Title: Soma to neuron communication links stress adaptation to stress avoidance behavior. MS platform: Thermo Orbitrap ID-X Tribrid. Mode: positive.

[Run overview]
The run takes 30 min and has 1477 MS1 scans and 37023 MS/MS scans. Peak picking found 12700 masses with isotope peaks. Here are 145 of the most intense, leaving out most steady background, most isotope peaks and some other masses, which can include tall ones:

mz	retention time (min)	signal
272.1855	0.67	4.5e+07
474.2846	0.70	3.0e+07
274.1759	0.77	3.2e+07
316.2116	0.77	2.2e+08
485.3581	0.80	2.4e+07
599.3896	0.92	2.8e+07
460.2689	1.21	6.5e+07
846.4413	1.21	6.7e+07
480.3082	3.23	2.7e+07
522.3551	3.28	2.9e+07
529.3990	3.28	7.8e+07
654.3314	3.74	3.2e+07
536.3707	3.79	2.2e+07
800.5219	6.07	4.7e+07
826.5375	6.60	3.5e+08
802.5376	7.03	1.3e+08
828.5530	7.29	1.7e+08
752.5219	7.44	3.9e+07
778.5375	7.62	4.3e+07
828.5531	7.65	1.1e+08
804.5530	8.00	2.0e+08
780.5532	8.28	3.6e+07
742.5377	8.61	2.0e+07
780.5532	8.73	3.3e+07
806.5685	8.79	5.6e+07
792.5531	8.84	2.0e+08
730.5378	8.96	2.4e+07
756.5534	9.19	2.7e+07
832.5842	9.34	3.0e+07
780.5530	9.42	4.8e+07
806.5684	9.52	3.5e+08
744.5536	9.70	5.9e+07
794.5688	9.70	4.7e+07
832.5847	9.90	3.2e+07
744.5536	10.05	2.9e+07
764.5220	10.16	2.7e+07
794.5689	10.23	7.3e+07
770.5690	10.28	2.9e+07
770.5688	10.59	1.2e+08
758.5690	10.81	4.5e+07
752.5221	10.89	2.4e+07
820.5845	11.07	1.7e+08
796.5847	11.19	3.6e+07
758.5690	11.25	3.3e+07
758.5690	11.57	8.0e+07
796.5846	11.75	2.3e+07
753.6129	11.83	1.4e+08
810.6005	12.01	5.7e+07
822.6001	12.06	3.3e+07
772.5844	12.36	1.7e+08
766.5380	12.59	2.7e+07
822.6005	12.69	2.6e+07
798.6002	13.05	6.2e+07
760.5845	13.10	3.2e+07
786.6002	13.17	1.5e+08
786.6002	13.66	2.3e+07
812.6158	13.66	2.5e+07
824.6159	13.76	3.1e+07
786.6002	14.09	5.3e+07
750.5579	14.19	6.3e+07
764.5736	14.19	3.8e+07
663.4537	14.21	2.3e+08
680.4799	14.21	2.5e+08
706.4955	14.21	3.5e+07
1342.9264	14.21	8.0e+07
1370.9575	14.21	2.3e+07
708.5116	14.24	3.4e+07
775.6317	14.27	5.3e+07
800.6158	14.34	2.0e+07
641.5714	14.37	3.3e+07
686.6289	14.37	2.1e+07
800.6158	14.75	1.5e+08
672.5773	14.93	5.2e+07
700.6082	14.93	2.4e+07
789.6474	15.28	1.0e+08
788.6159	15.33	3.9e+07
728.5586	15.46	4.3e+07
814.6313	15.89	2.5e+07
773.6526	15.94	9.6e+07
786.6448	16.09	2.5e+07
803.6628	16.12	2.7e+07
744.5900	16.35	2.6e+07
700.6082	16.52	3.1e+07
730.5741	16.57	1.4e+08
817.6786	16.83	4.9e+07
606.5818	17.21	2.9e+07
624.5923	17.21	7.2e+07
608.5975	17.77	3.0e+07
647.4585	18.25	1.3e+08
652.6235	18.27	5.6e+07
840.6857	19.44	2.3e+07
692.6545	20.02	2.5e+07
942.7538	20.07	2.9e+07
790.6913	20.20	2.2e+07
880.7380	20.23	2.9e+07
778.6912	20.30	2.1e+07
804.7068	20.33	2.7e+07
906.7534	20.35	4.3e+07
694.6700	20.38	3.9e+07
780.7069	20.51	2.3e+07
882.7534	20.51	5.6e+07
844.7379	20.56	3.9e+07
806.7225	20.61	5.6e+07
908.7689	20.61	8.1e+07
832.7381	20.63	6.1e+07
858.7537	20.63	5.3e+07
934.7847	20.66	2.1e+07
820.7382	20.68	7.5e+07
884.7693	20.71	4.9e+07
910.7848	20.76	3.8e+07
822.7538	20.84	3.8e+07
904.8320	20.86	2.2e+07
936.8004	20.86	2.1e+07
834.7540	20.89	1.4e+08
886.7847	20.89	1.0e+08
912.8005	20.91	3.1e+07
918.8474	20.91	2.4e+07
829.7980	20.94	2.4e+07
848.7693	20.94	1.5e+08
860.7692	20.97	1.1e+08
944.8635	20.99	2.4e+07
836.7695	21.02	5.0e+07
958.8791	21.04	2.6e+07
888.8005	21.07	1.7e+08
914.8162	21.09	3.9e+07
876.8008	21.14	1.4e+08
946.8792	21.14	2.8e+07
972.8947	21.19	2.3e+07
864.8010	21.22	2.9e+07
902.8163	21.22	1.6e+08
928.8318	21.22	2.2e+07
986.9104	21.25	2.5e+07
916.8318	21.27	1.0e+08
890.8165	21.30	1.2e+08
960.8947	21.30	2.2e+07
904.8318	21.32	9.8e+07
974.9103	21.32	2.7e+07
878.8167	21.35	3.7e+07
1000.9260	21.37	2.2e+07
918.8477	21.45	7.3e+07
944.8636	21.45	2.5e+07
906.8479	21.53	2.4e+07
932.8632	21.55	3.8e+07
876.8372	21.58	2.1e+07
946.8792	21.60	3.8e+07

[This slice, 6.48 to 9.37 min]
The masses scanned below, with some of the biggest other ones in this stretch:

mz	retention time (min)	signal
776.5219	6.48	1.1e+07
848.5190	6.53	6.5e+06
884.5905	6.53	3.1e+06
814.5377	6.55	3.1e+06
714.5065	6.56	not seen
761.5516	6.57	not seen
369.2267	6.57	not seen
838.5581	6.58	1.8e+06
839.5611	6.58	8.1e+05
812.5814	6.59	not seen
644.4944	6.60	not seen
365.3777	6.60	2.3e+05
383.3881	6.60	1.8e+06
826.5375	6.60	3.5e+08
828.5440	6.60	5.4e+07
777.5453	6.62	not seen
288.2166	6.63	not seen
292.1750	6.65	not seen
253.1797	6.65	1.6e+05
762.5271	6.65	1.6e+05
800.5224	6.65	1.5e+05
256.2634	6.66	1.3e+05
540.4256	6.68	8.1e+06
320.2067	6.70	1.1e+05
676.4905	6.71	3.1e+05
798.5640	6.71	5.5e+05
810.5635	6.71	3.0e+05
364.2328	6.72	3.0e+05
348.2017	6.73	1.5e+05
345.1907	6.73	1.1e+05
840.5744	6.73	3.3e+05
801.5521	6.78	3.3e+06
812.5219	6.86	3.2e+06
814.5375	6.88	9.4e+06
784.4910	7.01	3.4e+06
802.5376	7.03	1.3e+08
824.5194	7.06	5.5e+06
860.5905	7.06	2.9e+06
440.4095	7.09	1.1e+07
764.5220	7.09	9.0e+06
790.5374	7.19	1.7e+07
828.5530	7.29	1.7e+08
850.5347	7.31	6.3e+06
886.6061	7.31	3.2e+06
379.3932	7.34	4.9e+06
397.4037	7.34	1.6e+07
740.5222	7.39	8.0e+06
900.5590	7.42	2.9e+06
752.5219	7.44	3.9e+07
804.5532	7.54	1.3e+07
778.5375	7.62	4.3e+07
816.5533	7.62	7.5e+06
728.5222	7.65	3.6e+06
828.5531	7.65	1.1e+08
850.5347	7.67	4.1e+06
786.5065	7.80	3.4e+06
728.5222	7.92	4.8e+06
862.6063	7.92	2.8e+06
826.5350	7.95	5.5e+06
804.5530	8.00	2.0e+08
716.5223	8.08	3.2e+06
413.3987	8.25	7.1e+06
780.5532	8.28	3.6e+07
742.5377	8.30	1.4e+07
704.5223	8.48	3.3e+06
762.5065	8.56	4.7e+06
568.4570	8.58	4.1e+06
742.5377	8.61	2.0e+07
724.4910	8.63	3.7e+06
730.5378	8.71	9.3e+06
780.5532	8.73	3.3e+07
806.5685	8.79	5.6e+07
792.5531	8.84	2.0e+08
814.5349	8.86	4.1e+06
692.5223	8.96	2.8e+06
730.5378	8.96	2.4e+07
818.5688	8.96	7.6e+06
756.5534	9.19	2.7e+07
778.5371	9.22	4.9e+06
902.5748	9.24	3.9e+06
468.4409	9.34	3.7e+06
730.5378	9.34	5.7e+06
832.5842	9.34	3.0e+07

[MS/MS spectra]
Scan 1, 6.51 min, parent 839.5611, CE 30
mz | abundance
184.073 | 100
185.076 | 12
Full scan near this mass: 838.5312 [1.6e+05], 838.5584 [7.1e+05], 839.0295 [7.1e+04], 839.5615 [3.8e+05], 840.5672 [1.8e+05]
The ion is C46H81NO10P+. What was isolated is the M+1 isotope of that ion. Confidence 0.96.

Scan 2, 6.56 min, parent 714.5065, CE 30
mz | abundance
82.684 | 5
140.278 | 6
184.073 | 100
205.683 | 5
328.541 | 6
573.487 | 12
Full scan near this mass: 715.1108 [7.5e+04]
The ion is C39H73NO8P+. Confidence 0.93. Likely class: Glycerophospholipids. This scan alone may not settle the call.
Peak assignments:
- 573.487: C37H65O4+
- 184.073: C5H15NO4P+

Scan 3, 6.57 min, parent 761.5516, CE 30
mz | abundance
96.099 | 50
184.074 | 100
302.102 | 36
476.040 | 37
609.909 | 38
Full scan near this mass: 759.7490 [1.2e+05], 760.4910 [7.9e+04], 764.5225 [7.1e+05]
Ion formula probably C41H79NO9P+. What was isolated is the M+1 isotope of that ion.

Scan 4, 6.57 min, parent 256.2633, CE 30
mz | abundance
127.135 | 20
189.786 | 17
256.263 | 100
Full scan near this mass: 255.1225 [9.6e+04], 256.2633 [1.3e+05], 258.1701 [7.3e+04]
The ion is C16H34NO+. Possibly formed in the source. Confidence 0.92.

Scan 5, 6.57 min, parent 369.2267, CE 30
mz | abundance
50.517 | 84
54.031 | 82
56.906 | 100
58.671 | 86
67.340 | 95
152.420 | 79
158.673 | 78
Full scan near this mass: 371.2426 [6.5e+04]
Ion formula probably C20H33O6+. This ion alone may not settle the call. Much of the strong signal is not assigned to this ion.

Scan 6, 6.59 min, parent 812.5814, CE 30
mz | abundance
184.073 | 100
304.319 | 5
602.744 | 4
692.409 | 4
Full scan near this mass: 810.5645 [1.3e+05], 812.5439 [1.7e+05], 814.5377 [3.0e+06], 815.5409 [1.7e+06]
Ion formula probably C45H83NO9P+.
Peak assignments:
- 184.073: C5H15NO4P+

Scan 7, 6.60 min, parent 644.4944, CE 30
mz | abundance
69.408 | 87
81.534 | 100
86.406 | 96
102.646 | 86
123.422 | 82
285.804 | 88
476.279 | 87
Ion formula probably C32H70NO11+. This scan alone may not settle the call. Much of the strong signal is not assigned to this ion.

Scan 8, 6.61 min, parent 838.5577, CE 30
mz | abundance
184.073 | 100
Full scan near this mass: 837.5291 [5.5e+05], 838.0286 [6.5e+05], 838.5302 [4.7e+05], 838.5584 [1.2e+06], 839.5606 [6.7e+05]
The ion is C46H81NO10P+. Confidence 0.97.
Peak assignments:
- 184.073: C5H15NO4P+

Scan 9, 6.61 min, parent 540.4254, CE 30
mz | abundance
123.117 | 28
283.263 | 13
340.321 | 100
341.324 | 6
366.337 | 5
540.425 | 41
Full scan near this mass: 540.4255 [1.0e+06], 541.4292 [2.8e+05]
The ion is C31H58NO6+. Confidence 0.96. Likely class: Fatty Acyls.
Peak assignments:
- 540.425: C31H58NO6+ precursor
- 366.337: C23H44NO2+
- 340.321: C21H42NO2+
- 283.263: C18H35O2+
- 123.117: C9H15+

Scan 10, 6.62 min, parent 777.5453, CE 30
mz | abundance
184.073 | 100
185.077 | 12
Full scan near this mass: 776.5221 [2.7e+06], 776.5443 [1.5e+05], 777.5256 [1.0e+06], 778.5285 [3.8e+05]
Tentatively the lipid PS 35:1 (C41H78NO10P, [M+H]+). What was isolated is the M+1 isotope of that ion. Confidence 0.61.

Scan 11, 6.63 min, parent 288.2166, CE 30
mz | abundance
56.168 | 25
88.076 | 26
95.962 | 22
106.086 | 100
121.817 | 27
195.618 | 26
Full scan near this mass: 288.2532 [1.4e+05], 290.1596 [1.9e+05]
The ion is C15H30NO4+. Confidence 0.95.
Peak assignments:
- 106.086: C4H12NO2+
- 88.076: C4H10NO+

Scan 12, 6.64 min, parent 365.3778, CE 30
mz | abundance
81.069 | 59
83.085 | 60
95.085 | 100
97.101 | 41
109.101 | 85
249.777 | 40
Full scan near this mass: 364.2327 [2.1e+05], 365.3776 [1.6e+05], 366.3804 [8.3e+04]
Ion formula probably C25H49O+. Confidence 0.83.
Peak assignments:
- 109.101: C8H13+
- 97.101: C7H13+
- 95.085: C7H11+
- 83.085: C6H11+
- 81.069: C6H9+

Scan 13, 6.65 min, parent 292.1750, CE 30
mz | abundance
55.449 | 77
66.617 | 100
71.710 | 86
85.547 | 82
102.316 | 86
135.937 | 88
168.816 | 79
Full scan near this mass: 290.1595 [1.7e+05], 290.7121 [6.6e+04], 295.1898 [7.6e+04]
Ion formula probably C13H26NO6+. This ion alone may not settle the call. Much of the strong signal is not assigned to this ion.

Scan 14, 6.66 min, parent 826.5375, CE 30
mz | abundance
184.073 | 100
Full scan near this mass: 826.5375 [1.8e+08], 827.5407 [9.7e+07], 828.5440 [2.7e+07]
[M+H]+ of PC 40:10, C48H76NO8P. Confidence 0.99.
Peak assignments:
- 184.073: C5H15NO4P+

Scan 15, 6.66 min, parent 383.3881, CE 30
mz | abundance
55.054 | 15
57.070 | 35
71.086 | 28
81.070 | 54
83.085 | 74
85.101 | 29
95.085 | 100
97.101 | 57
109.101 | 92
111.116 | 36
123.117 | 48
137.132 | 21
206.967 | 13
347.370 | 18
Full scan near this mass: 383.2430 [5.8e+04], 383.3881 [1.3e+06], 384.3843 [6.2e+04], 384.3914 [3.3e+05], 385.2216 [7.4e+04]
Likely formula C25H50O2 ([M+H]+, ion C25H51O2+). Confidence 0.96.
Peak assignments:
- 137.132: C10H17+
- 123.117: C9H15+
- 111.116: C8H15+
- 109.101: C8H13+
- 97.101: C7H13+
- 95.085: C7H11+
- 85.101: C6H13+
- 83.085: C6H11+
- 81.070: C6H9+
- 71.086: C5H11+
- 57.070: C4H9+
- 55.054: C4H7+

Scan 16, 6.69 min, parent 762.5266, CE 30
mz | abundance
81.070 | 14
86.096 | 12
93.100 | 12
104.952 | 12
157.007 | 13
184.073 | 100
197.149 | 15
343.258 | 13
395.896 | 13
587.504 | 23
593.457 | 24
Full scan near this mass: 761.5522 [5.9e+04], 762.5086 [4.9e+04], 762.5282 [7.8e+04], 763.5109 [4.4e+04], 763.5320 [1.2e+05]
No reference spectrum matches. Formula: undetermined. Fragments with one fitting formula: 86.096 C5H12N+, 81.070 C6H9+. The spectrum may be mixed.

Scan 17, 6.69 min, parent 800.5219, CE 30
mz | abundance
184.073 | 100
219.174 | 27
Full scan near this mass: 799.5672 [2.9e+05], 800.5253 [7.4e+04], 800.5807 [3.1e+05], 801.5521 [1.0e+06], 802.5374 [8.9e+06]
Likely formula C46H74NO8P ([M+H]+, ion C46H75NO8P+). Confidence 0.94.
Peak assignments:
- 219.174: C15H23O+
- 184.073: C5H15NO4P+

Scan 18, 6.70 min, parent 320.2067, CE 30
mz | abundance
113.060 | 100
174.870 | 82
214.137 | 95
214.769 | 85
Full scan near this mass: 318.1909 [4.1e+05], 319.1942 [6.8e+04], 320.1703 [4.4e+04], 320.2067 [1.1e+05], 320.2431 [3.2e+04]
Ion formula probably C15H30NO6+. This scan alone may not settle the call. Much of the strong signal is not assigned to this ion.

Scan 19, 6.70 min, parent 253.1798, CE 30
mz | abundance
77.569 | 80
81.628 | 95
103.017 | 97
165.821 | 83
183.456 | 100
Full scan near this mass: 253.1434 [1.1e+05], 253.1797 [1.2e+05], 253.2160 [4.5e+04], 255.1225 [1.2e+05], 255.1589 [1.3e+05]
The ion is C15H25O3+. This scan alone may not settle the call. Much of the strong signal is not assigned to this ion. The spectrum may be mixed.

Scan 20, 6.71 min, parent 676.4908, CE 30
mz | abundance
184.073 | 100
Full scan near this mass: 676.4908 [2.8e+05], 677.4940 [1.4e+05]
[M+H]+ of PC 28:1, C36H70NO8P (rule-based lipid annotation). Sum composition; the individual chains are not resolved.
Peak assignments:
- 184.073: C5H15NO4P+

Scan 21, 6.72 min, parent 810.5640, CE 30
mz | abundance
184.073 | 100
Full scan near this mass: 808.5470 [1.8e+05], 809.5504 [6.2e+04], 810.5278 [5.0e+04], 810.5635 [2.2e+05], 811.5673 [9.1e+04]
The ion is C45H81NO9P+. Confidence 0.93. Likely class: Glycerophospholipids. This scan alone may not settle the call.
Peak assignments:
- 184.073: C5H15NO4P+

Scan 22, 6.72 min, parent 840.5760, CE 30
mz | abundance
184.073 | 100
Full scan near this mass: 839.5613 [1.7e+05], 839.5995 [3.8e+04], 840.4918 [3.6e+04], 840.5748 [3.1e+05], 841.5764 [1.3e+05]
Ion formula probably C46H83NO10P+. Confidence 0.81.
Ranked candidates for C46H83NO10P [M+H]+:
- 4% CCCCCC=CCC1OC1CCCCCCCC(=O)OC(COC(=O)CCCCCCCCCCc1oc(CCC)c(C)c1C)COP(=O)(O)OCC[N+](C)(C)C
- 4% CCCCCC=CCC1OC1CCCCCCCC(=O)OC(COC(=O)CCCCCCCCc1oc(CCCCC)c(C)c1C)COP(=O)(O)OCC[N+](C)(C)C
- 4% CCCCCC=CCC1OC1CCCCCCCC(=O)OCC(COP(=O)(O)OCC[N+](C)(C)C)OC(=O)CCCCCCCCCCc1oc(CCC)c(C)c1C
- 3% CCCCCC1OC1CC=CCCCCCCCC(=O)OCC(COP(=O)(O)OCC[N+](C)(C)C)OC(=O)CCCCCCCCCCc1oc(CCC)c(C)c1C
- 85% not listed
Peak assignments:
- 184.073: C5H15NO4P+

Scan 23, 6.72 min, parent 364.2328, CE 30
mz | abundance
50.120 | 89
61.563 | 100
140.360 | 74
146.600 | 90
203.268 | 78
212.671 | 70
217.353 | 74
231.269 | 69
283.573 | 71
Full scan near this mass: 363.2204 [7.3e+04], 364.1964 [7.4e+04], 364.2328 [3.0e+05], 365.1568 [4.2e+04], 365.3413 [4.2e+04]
Ion formula probably C17H34NO7+. This ion alone may not settle the call. Much of the strong signal is not assigned to this ion.

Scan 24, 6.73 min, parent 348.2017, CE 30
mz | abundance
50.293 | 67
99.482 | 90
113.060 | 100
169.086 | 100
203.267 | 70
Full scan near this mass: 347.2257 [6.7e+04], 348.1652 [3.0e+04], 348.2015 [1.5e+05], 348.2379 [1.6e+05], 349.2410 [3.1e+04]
Ion formula probably C16H30NO7+. This ion alone may not settle the call. Much of the strong signal is not assigned to this ion. The spectrum may be mixed.

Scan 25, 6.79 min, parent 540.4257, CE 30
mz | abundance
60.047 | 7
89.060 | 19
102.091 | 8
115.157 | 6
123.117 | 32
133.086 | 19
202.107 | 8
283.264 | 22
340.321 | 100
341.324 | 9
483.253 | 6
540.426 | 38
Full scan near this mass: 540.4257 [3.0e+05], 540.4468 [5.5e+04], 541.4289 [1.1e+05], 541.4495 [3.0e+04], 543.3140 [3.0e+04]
Likely formula C31H57NO6 ([M+H]+, ion C31H58NO6+). Confidence 0.90.
Ranked candidates for C31H57NO6 [M+H]+:
- 23% CCCCCCCCCCCCCCCC(=O)OCCN1C(C)(C)CC(OC(=O)CCC(=O)O)CC1(C)C (in silico)
- 77% not listed
Peak assignments:
- 540.426: C31H58NO6+ precursor
- 340.321: C21H42NO2+
- 202.107: C9H16NO4+
- 123.117: C9H15+
- 102.091: C5H12NO+

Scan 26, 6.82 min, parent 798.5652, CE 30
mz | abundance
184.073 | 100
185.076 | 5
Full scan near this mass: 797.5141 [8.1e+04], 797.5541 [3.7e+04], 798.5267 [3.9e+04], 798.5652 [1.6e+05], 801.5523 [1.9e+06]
[M+H]+ of PC 36:4;O, C44H80NO9P. Confidence 0.94.
Peak assignments:
- 184.073: C5H15NO4P+

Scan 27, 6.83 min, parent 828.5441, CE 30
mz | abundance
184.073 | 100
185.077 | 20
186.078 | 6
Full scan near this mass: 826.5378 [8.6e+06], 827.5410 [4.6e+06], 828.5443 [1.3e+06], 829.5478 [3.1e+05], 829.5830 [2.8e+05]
Likely the lipid PC 40:10 (C48H76NO8P, [M+H]+). What was isolated is the M+2 isotope of that ion. Confidence 0.78.

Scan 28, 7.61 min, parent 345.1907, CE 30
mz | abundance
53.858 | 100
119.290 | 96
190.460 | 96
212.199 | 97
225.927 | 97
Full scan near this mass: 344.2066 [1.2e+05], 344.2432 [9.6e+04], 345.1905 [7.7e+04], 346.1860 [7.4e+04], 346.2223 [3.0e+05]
Ion formula probably C17H29O7+. This ion alone may not settle the call. Much of the strong signal is not assigned to this ion.

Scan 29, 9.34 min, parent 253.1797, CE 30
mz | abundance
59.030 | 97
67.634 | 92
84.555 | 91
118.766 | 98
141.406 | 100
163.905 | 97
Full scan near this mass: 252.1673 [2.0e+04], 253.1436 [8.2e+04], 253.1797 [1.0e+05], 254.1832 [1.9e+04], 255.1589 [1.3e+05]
The ion is C15H25O3+. This scan alone may not settle the call. Much of the strong signal is not assigned to this ion.

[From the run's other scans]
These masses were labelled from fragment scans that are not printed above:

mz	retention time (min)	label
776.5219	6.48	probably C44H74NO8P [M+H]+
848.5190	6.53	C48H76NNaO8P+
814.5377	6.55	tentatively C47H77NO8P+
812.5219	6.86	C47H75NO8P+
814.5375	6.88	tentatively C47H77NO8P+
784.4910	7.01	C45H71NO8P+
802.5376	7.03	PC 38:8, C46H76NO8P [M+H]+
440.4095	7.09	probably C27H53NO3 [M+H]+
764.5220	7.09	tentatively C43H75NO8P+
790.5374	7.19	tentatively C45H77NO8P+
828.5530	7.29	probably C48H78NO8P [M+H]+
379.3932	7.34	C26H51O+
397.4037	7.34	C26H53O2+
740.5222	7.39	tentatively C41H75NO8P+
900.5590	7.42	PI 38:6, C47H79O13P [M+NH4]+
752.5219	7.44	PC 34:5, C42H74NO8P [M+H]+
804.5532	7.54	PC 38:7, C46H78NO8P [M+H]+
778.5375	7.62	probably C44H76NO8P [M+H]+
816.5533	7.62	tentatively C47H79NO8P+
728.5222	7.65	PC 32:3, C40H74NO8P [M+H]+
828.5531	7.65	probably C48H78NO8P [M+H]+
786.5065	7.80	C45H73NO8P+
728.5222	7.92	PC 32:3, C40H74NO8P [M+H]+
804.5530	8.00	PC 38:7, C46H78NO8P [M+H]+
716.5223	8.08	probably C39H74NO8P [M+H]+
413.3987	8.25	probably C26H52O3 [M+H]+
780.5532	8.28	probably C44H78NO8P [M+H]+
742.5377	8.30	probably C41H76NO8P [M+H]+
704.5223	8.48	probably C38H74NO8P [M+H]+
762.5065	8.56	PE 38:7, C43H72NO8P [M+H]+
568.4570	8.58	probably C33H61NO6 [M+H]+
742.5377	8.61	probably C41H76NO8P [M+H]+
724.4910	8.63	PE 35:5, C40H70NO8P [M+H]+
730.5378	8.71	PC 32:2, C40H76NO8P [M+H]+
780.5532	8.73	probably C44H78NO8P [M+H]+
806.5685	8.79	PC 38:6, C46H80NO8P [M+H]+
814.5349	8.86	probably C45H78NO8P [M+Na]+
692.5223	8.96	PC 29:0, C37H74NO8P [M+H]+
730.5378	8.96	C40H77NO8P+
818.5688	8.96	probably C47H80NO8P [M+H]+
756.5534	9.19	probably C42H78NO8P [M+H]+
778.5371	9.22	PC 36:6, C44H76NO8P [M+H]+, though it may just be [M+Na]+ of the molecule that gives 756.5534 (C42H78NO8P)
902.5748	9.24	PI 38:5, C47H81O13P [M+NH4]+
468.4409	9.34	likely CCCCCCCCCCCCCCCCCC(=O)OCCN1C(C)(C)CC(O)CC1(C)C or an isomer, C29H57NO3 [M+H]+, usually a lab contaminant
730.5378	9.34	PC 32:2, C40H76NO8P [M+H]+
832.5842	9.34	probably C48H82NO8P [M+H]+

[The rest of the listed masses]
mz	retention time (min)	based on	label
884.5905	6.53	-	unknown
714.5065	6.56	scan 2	probably C39H73NO8P+ (not in the survey scan, so doubtful)
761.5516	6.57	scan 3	perhaps an isotope peak of C41H79NO9P+ (not in the survey scan, so doubtful)
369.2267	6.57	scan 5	tentatively C20H33O6+ (the spectrum may be mixed) (not in the survey scan, so doubtful)
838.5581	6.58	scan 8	C46H81NO10P+
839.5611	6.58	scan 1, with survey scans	probably an isotope peak of 838.5581
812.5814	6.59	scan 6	tentatively C45H83NO9P+ (not in the survey scan, so doubtful)
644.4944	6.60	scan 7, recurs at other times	tentatively C32H70NO11+ (the spectrum may be mixed) (not in the survey scan, so doubtful) (perhaps background, or a peak's tail)
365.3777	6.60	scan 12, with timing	probably [M+H-H2O]+ of the molecule that gives 383.3881 (C25H50O2)
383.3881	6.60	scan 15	probably C25H50O2 [M+H]+
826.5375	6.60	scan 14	PC 40:10, C48H76NO8P [M+H]+
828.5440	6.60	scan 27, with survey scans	probably an isotope peak of 826.5375
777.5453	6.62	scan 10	perhaps an isotope peak of C41H79NO10P+ (not in the survey scan, so doubtful)
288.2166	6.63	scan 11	C15H30NO4+ (not in the survey scan, so doubtful)
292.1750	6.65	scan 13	tentatively C13H26NO6+ (the spectrum may be mixed) (not in the survey scan, so doubtful)
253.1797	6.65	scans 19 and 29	probably C15H25O3+ (the spectrum may be mixed)
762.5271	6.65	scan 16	unknown
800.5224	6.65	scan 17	probably C46H74NO8P [M+H]+
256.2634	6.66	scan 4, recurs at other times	probably C16H34NO+ (perhaps background, or a peak's tail)
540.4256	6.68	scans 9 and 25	probably C31H57NO6 [M+H]+
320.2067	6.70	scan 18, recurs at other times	tentatively C15H30NO6+ (the spectrum may be mixed) (perhaps background, or a peak's tail)
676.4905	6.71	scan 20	PC 28:1, C36H70NO8P [M+H]+
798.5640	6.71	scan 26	PC 36:4;O, C44H80NO9P [M+H]+
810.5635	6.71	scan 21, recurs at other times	probably C45H81NO9P+ (perhaps background, or a peak's tail)
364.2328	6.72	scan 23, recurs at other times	tentatively C17H34NO7+ (the spectrum may be mixed) (perhaps background, or a peak's tail)
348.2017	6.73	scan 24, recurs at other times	tentatively C16H30NO7+ (the spectrum may be mixed) (perhaps background, or a peak's tail)
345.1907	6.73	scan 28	tentatively C17H29O7+ (the spectrum may be mixed)
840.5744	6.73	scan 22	tentatively C46H83NO10P+
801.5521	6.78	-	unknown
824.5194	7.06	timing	probably [M+Na]+ of the molecule that gives 802.5376 (PC 38:8)
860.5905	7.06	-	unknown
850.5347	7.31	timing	probably [M+Na]+ of the molecule that gives 828.5530 (C48H78NO8P)
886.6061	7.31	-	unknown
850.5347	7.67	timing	probably [M+Na]+ of the molecule that gives 828.5531 (C48H78NO8P)
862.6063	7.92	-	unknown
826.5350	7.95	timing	probably [M+Na]+ of the molecule that gives 804.5530 (PC 38:7)
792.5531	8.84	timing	probably [M+H]+ of the molecule that gives 814.5349 (C45H78NO8P)

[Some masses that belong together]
- At 6.60 min, 2 masses probably come from one molecule, C25H50O2: 383.3881 [M+H]+ and 365.3777 [M+H-H2O]+.
- At 7.03 min, 2 masses probably come from one molecule, PC 38:8 (C46H76NO8P): 802.5376 [M+H]+ and 824.5194 [M+Na]+.
- At 7.29 min, 2 masses probably come from one molecule, C48H78NO8P: 828.5530 [M+H]+ and 850.5347 [M+Na]+.
- At 7.65 min, 2 masses probably come from one molecule, C48H78NO8P: 828.5531 [M+H]+ and 850.5347 [M+Na]+.
- At 8.00 min, 2 masses probably come from one molecule, PC 38:7 (C46H78NO8P): 804.5530 [M+H]+ and 826.5350 [M+Na]+.
- At 8.86 min, 2 masses probably come from one molecule, C45H78NO8P: 814.5349 [M+Na]+ and 792.5531 [M+H]+.